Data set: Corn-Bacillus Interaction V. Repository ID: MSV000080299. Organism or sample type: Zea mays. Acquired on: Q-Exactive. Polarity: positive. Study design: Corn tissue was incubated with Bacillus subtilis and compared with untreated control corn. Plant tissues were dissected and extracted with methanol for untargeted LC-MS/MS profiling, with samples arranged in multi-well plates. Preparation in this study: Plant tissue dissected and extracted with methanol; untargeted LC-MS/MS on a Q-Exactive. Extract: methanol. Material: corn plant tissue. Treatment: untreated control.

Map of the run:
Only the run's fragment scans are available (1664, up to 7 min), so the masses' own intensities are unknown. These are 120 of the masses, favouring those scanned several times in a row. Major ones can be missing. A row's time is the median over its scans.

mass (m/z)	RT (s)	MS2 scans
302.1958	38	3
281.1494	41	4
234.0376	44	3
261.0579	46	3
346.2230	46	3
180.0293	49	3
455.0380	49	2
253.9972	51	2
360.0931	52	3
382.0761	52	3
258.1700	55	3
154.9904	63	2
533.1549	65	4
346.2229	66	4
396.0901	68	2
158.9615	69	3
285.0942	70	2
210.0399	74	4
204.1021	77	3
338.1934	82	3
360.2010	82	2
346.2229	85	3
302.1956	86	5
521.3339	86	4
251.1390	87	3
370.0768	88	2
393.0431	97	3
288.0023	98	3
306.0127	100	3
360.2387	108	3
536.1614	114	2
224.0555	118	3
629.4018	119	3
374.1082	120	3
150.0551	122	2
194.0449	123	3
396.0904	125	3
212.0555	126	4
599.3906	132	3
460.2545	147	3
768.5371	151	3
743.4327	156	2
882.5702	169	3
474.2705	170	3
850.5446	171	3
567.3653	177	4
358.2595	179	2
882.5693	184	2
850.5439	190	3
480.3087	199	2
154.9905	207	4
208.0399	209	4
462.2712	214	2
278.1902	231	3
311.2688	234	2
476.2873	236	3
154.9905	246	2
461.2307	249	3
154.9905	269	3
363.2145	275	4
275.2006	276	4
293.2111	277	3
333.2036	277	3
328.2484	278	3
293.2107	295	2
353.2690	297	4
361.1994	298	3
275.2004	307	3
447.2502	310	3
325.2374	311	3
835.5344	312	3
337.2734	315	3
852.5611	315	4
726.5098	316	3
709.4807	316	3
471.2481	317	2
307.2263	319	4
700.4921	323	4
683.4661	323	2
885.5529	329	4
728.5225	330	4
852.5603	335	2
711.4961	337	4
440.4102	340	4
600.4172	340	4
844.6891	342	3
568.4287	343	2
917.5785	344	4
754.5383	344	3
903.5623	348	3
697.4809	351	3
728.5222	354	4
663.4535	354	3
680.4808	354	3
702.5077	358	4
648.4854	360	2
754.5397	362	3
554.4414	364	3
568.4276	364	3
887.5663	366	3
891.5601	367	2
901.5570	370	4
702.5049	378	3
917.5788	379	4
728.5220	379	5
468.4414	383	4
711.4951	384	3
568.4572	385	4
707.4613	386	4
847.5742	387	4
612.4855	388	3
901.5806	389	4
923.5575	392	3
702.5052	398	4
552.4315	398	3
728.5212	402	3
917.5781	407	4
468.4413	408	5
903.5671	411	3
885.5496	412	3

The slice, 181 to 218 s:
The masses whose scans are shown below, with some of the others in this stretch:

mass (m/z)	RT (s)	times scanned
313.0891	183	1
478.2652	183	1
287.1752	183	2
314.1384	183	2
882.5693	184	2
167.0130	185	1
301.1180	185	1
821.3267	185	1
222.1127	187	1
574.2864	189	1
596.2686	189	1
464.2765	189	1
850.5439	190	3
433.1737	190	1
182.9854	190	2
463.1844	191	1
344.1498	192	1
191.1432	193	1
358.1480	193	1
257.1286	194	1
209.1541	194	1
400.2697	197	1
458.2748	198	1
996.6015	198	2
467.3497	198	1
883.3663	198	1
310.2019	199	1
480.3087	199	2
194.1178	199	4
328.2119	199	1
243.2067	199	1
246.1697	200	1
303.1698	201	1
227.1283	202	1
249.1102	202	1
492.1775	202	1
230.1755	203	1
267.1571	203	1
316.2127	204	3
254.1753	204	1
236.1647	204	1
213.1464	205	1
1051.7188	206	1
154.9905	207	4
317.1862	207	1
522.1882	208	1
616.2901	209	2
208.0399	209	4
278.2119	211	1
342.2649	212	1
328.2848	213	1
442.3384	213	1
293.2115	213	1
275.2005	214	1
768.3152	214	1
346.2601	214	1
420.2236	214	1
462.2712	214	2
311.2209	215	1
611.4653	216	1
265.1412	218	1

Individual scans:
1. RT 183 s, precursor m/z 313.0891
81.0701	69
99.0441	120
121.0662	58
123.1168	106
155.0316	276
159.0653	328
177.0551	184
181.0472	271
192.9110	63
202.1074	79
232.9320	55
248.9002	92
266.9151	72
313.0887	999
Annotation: Mass differences fit C5H8O4 to 181.0472. Small ions: 81.0701 C6H9+.

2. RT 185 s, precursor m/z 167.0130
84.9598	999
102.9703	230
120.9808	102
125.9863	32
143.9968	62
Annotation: Likely inorganic or metal-containing ion. Estimated probability 0.80.

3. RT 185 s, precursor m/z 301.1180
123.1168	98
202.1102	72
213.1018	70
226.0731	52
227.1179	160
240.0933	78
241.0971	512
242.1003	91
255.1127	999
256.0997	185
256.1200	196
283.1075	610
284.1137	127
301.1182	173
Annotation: Composition C16H17N2O4+; not identified further. Possibly formed in the source. Estimated probability 0.90.
Fragment ions:
m/z 301.1182 precursor
m/z 283.1075 C16H15N2O3+ (loss of H2O)
m/z 256.1200 C15H16N2O2+•
m/z 255.1127 C15H15N2O2+ (loss of CH2O2)
m/z 241.0971 C14H13N2O2+ (loss of C2H4O2)
m/z 227.1179 C14H15N2O+ (loss of C2H2O3)
m/z 213.1018 C13H13N2O+ (loss of C3H4O3)

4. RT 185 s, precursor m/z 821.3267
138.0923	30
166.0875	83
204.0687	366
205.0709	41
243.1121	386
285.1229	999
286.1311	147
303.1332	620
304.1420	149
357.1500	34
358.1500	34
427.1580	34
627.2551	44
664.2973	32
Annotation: C41H49N4O14+; most likely C41H48N4O14 as [M+H]+. No structure assigned. Estimated probability 0.93.
Structure candidates, most likely first:
COC(=O)C1C(=O)c2c([nH]c(Cc3[nH]c(C=O)c(C)c3CCOC3OC(CO)C(O)C(O)C3O)c2C)C1c1[nH]c(C=C2NC(=O)C(C3CO3)=C2C)c(C)c1CCC(=O)O as [M+H]+ (in silico) 0.10
Ep-PxB-2, COC(=O)C1C(=O)c2c([nH]c(Cc3[nH]c(C=O)c(C)c3CCOC3OC(CO)C(O)C(O)C3O)c2C)C1c1[nH]c(C=C2NC(=O)C(C(O)CO)=C2C)c(C)c1CCC(=O)O as [M+H-H2O]+ 0.04
COC(=O)C1C(=O)c2c([nH]c(Cc3[nH]c(C=O)c(C)c3CCOC3OC(CO)C=C(O)C3O)c2C)C1c1[nH]c(C=C2NC(=O)C(C(O)CO)=C2C)c(C)c1CCC(=O)O as [M+H]+ (in silico) 0.03
none of these 0.83
Fragment ions:
m/z 304.1420 C16H20N2O4+•
m/z 303.1332 C16H19N2O4+
m/z 286.1311 C16H18N2O3+•
m/z 285.1229 C16H17N2O3+
m/z 243.1121 C14H15N2O2+
m/z 204.0687 C14H8N2+•

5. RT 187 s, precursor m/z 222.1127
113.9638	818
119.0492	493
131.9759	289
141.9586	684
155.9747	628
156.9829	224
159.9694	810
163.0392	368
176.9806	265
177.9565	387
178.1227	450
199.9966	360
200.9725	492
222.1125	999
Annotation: Composition C12H16NO3+; not identified further. This scan alone may not settle the call. Some main peaks are unassigned, so the spectrum may be mixed.

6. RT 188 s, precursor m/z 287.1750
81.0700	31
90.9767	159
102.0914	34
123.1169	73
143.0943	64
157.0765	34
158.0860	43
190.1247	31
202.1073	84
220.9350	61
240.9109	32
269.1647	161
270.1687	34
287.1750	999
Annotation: C17H23N2O2+; most likely C17H22N2O2 as [M+H]+. No structure assigned. This scan alone may not settle the call. Estimated probability 0.73.
Fragment ions:
m/z 287.1750 precursor
m/z 269.1647 C17H21N2O+ (loss of H2O)
m/z 157.0765 C10H9N2+
m/z 102.0914 C5H12NO+
m/z 81.0700 C6H9+

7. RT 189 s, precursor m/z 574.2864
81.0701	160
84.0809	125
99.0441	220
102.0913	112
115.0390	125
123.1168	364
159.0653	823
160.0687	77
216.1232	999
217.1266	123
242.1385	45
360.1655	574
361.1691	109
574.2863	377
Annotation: Best ion formula, uncertain: C27H44NO12+. Estimated probability 0.78.
Fragment ions:
m/z 574.2863 precursor
m/z 360.1655 C16H26NO8+
m/z 242.1385 C12H20NO4+
m/z 216.1232 C10H18NO4+
m/z 159.0653 C7H11O4+
m/z 115.0390 C5H7O3+
m/z 102.0913 C5H12NO+
m/z 99.0441 C5H7O2+
m/z 84.0809 C5H10N+
m/z 81.0701 C6H9+

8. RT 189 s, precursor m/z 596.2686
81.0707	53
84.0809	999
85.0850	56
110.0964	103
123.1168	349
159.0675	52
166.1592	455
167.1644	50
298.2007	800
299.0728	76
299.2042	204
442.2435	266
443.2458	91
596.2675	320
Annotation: Best ion formula, uncertain: C27H43NNaO12+. Another ion of the same compound would help confirm this. Estimated probability 0.76.
Fragment ions:
m/z 596.2675 precursor
m/z 299.0728 C11H16NaO8+
m/z 166.1592 C11H20N+
m/z 110.0964 C7H12N+
m/z 84.0809 C5H10N+
m/z 81.0707 C6H9+

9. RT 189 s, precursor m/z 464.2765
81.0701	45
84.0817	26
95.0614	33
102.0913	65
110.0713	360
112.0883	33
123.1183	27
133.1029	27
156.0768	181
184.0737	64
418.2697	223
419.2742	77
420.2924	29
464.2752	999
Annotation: C24H38N3O6+; most likely C24H37N3O6 as [M+H]+. No structure assigned. Estimated probability 0.83. Likely class: Carboxylic acids and derivatives.
Fragment ions:
m/z 464.2752 precursor
m/z 418.2697 C23H36N3O4+ (loss of CH2O2)
m/z 156.0768 C6H10N3O2+
m/z 110.0713 C5H8N3+
m/z 102.0913 C5H12NO+
m/z 95.0614 C5H7N2+
m/z 84.0817 C5H10N+
m/z 81.0701 C6H9+

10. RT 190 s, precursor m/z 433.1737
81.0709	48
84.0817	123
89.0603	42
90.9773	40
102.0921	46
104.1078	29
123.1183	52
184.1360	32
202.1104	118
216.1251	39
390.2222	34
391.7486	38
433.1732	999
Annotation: Tentatively COc1cc(C=CC(=O)NCCCCNC(=O)C=Cc2ccc(O)cc2)ccc1O (C23H26N2O5, [M+Na]+). Another ion of the same compound would help confirm this. Estimated probability 0.66.
Fragment ions:
m/z 433.1732 precursor
m/z 216.1251 C13H16N2O+•
m/z 202.1104 C12H14N2O+•
m/z 104.1078 C5H14NO+
m/z 102.0921 C5H12NO+
m/z 84.0817 C5H10N+
m/z 81.0709 C6H9+

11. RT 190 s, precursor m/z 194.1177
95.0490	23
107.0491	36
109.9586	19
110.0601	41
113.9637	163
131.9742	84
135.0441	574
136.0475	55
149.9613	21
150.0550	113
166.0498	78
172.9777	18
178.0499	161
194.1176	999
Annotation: C11H16NO2+; most likely C11H15NO2 as [M+H]+. No structure assigned. Estimated probability 0.73.
Fragment ions:
m/z 194.1176 precursor
m/z 150.0550 C8H8NO2+ (loss of C3H8)
m/z 135.0441 C8H7O2+ (loss of C3H9N)
m/z 110.0601 C6H8NO+ (loss of C5H8O)
m/z 107.0491 C7H7O+ (loss of C4H9NO)
m/z 95.0490 C6H7O+ (loss of C5H9NO)

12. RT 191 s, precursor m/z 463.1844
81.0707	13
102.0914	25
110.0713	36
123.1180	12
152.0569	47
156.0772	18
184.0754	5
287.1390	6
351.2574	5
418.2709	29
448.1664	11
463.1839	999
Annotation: Composition C24H28N2NaO6+; not identified further. Another ion of the same compound would help confirm this.

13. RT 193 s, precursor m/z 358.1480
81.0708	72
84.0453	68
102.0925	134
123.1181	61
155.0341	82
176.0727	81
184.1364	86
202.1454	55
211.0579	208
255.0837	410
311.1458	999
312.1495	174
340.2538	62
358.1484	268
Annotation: Small ions: 84.0453 C4H6NO+, 81.0708 C6H9+.

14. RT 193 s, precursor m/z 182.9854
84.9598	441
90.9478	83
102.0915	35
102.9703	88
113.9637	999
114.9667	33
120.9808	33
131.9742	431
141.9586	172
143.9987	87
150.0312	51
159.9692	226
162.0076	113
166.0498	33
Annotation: Likely inorganic or metal-containing ion. Estimated probability 0.80.

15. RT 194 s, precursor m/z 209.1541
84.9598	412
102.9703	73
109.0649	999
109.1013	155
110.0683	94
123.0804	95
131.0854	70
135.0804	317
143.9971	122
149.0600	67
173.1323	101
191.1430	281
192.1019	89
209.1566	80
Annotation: C13H21O2+; most likely C13H20O2 as [M+H]+. No structure assigned. Estimated probability 0.82.
Fragment ions:
m/z 191.1430 C13H19O+ (loss of H2O)
m/z 173.1323 C13H17+ (loss of 2 H2O)
m/z 135.0804 C9H11O+ (loss of C4H10O)
m/z 131.0854 C10H11+
m/z 123.0804 C8H11O+ (loss of C5H10O)
m/z 109.1013 C8H13+
m/z 109.0649 C7H9O+

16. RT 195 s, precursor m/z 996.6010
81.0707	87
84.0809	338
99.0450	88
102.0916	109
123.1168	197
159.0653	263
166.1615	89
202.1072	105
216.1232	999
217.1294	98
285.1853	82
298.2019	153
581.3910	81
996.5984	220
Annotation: Small ions: 99.0450 C5H7O2+, 84.0809 C5H10N+, 81.0707 C6H9+. Commonly read as 84.0809 (lysine or pipecolate immonium), though other structures fit.

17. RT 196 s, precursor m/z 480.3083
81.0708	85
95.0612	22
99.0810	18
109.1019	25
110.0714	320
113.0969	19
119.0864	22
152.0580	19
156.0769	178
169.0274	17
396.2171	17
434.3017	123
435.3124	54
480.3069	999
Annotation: Mass differences fit CH2O2 to 434.3017. Small ions: 119.0864 C9H11+, 113.0969 C7H13O+, 109.1019 C8H13+, 99.0810 C6H11O+, 95.0612 C5H7N2+, 81.0708 C6H9+.

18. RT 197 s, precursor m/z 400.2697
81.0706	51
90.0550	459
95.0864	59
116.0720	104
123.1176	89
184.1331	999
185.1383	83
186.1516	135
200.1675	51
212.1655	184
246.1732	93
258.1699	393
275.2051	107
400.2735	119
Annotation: Best ion formula, uncertain: C21H38NO6+. This scan alone may not settle the call. Estimated probability 0.69.
Fragment ions:
m/z 400.2735 precursor
m/z 258.1699 C13H24NO4+
m/z 212.1655 C12H22NO2+
m/z 184.1331 C10H18NO2+
m/z 95.0864 C7H11+
m/z 90.0550 C3H8NO2+
m/z 81.0706 C6H9+

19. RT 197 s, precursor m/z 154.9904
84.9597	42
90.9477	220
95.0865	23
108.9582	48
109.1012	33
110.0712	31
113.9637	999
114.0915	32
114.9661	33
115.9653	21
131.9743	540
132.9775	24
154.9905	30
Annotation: Likely inorganic or metal-containing ion. Estimated probability 0.80.

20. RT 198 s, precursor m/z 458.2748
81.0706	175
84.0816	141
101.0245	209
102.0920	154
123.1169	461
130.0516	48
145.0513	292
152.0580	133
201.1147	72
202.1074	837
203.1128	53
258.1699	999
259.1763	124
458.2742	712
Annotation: Small ions: 102.0920 C5H12NO+, 84.0816 C5H10N+, 81.0706 C6H9+.

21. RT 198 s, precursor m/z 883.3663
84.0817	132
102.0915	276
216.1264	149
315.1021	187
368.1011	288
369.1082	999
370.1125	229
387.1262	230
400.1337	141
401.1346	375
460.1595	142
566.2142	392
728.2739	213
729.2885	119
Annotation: Small ions: 84.0817 C5H10N+.

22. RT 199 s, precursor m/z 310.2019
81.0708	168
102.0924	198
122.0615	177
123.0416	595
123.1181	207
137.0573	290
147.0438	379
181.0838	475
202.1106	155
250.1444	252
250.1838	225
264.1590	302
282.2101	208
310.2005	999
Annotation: Best ion formula, uncertain: C17H28NO4+.

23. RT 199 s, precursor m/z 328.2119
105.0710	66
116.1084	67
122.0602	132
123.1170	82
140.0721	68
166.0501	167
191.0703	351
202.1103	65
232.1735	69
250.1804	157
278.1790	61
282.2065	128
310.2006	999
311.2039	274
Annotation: Best ion formula, uncertain: C17H30NO5+. This scan alone may not settle the call. Estimated probability 0.81.
Fragment ions:
m/z 310.2006 C17H28NO4+ (loss of H2O)
m/z 282.2065 C16H28NO3+ (loss of CH2O2)
m/z 250.1804 C15H24NO2+ (loss of C2H6O3)
m/z 166.0501 C8H8NO3+
m/z 122.0602 C7H8NO+

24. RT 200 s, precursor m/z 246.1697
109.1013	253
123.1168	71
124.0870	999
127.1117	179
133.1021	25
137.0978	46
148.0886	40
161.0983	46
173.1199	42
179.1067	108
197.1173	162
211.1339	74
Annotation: C12H24NO4+; most likely C12H20O4 as [M+NH4]+. No structure assigned.

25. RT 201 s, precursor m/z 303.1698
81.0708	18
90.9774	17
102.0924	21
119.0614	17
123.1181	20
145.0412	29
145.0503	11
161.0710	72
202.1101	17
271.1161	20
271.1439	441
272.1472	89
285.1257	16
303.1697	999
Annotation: Mass differences fit CH4O to 271.1439. Tentative formulas, best first: C17H23N2O3+ 0.45.

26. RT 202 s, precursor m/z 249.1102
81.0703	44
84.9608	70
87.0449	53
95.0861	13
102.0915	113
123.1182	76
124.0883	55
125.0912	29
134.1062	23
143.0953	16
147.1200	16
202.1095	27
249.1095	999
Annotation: Best ion formula, uncertain: C12H18NaO4+. This scan alone may not settle the call.

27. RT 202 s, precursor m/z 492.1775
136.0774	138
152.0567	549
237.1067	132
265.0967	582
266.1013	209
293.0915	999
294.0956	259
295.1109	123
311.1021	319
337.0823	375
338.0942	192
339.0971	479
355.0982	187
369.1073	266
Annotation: Best ion formula, uncertain: C26H26N3O7+. Estimated probability 0.63.
Fragment ions:
m/z 369.1073 C19H17N2O6+
m/z 355.0982 C23H15O4+
m/z 339.0971 C18H15N2O5+
m/z 338.0942 C23H14O3+•
m/z 337.0823 C18H13N2O5+
m/z 311.1021 C17H15N2O4+
m/z 295.1109 C22H15O+
m/z 293.0915 C17H13N2O3+
m/z 265.0967 C16H13N2O2+

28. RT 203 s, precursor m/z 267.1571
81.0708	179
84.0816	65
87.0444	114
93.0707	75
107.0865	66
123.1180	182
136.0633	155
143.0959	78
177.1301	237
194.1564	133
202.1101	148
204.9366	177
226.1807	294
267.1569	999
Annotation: Small ions: 87.0444 C4H7O2+, 84.0816 C5H10N+, 81.0708 C6H9+. Commonly read as 84.0816 (lysine or pipecolate immonium), though other structures fit.

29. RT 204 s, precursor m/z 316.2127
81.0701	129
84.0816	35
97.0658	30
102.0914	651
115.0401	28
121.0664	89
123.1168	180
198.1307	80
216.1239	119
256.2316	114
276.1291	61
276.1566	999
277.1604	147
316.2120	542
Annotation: Best ion formula, uncertain: C16H30NO5+. This scan alone may not settle the call.

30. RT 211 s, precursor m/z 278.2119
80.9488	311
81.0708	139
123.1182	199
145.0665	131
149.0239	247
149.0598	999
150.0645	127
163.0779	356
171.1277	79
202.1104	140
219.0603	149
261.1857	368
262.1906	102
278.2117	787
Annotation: Composition C17H28NO2+; not identified further.

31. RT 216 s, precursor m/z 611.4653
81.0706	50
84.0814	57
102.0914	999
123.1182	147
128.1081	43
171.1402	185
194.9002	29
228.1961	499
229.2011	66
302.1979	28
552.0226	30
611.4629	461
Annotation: Small ions: 84.0814 C5H10N+, 81.0706 C6H9+. Tentative formulas, best first: C34H63N2O7+ 0.09.

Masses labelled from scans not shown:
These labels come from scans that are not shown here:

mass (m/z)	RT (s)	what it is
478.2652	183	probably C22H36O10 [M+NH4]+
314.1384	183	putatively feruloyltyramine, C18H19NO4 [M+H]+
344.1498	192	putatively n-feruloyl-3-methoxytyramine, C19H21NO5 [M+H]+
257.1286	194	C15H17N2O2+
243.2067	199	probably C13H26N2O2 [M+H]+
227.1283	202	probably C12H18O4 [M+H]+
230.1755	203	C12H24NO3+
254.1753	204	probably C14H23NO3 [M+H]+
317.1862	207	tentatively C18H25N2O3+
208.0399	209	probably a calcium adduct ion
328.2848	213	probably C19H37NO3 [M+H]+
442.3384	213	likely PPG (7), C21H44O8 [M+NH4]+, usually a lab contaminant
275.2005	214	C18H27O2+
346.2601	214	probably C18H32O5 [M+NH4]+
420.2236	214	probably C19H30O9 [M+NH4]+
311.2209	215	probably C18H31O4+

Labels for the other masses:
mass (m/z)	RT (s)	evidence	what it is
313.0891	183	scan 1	not assigned
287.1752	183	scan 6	probably C17H22N2O2 [M+H]+
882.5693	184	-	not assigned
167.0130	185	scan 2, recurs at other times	probably an inorganic or metal-containing ion (perhaps background, or a peak's tail)
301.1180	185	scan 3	probably C16H17N2O4+
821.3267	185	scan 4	probably C41H48N4O14 [M+H]+
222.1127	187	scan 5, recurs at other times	probably C12H16NO3+ (the spectrum may be mixed) (perhaps background, or a peak's tail)
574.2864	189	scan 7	tentatively C27H44NO12+
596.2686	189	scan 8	tentatively C27H43NNaO12+
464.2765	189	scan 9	probably C24H37N3O6 [M+H]+
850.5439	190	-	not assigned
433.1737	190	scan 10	tentatively COc1cc(C=CC(=O)NCCCCNC(=O)C=Cc2ccc(O)cc2)ccc1O, C23H26N2O5 [M+Na]+
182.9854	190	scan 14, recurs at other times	probably an inorganic or metal-containing ion (perhaps background, or a peak's tail)
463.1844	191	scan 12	probably C24H28N2NaO6+
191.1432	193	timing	probably [M+H-H2O]+ of the molecule that gives 209.1541 (C13H20O2)
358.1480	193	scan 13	not assigned
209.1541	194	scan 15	probably C13H20O2 [M+H]+
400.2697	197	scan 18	tentatively C21H38NO6+
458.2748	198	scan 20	not assigned
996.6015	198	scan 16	not assigned
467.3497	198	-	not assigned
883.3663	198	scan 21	not assigned
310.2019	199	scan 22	tentatively C17H28NO4+
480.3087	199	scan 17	not assigned
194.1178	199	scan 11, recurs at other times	probably C11H15NO2 [M+H]+ (perhaps background, or a peak's tail)
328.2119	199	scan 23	tentatively C17H30NO5+
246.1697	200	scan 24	probably C12H20O4 [M+NH4]+
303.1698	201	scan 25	not assigned
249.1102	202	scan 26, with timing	probably [M+Na]+ of the molecule that gives 227.1283 (C12H18O4)
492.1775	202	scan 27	tentatively C26H26N3O7+
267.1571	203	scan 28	not assigned
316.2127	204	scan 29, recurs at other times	tentatively C16H30NO5+ (perhaps background, or a peak's tail)
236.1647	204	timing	probably [M+H-H2O]+ of the molecule that gives 254.1753 (C14H23NO3)
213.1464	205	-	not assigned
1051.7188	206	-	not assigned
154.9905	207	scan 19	probably an inorganic or metal-containing ion
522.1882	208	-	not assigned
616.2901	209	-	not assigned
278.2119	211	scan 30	probably C17H28NO2+
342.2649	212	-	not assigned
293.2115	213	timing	probably [M+H-2H2O]+ of the molecule that gives 346.2601 (C18H32O5)
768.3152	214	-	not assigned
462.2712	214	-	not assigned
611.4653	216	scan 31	not assigned
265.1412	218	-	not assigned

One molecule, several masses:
- At 194 s, 2 masses probably come from one molecule, C13H20O2: 209.1541 [M+H]+ and 191.1432 [M+H-H2O]+.
- At 202 s, 2 masses probably come from one molecule, C12H18O4: 227.1283 [M+H]+ and 249.1102 [M+Na]+.
- At 204 s, 2 masses probably come from one molecule, C14H23NO3: 254.1753 [M+H]+ and 236.1647 [M+H-H2O]+.
- At 214 s, 2 masses probably come from one molecule, C18H32O5: 346.2601 [M+NH4]+ and 293.2115 [M+H-2H2O]+.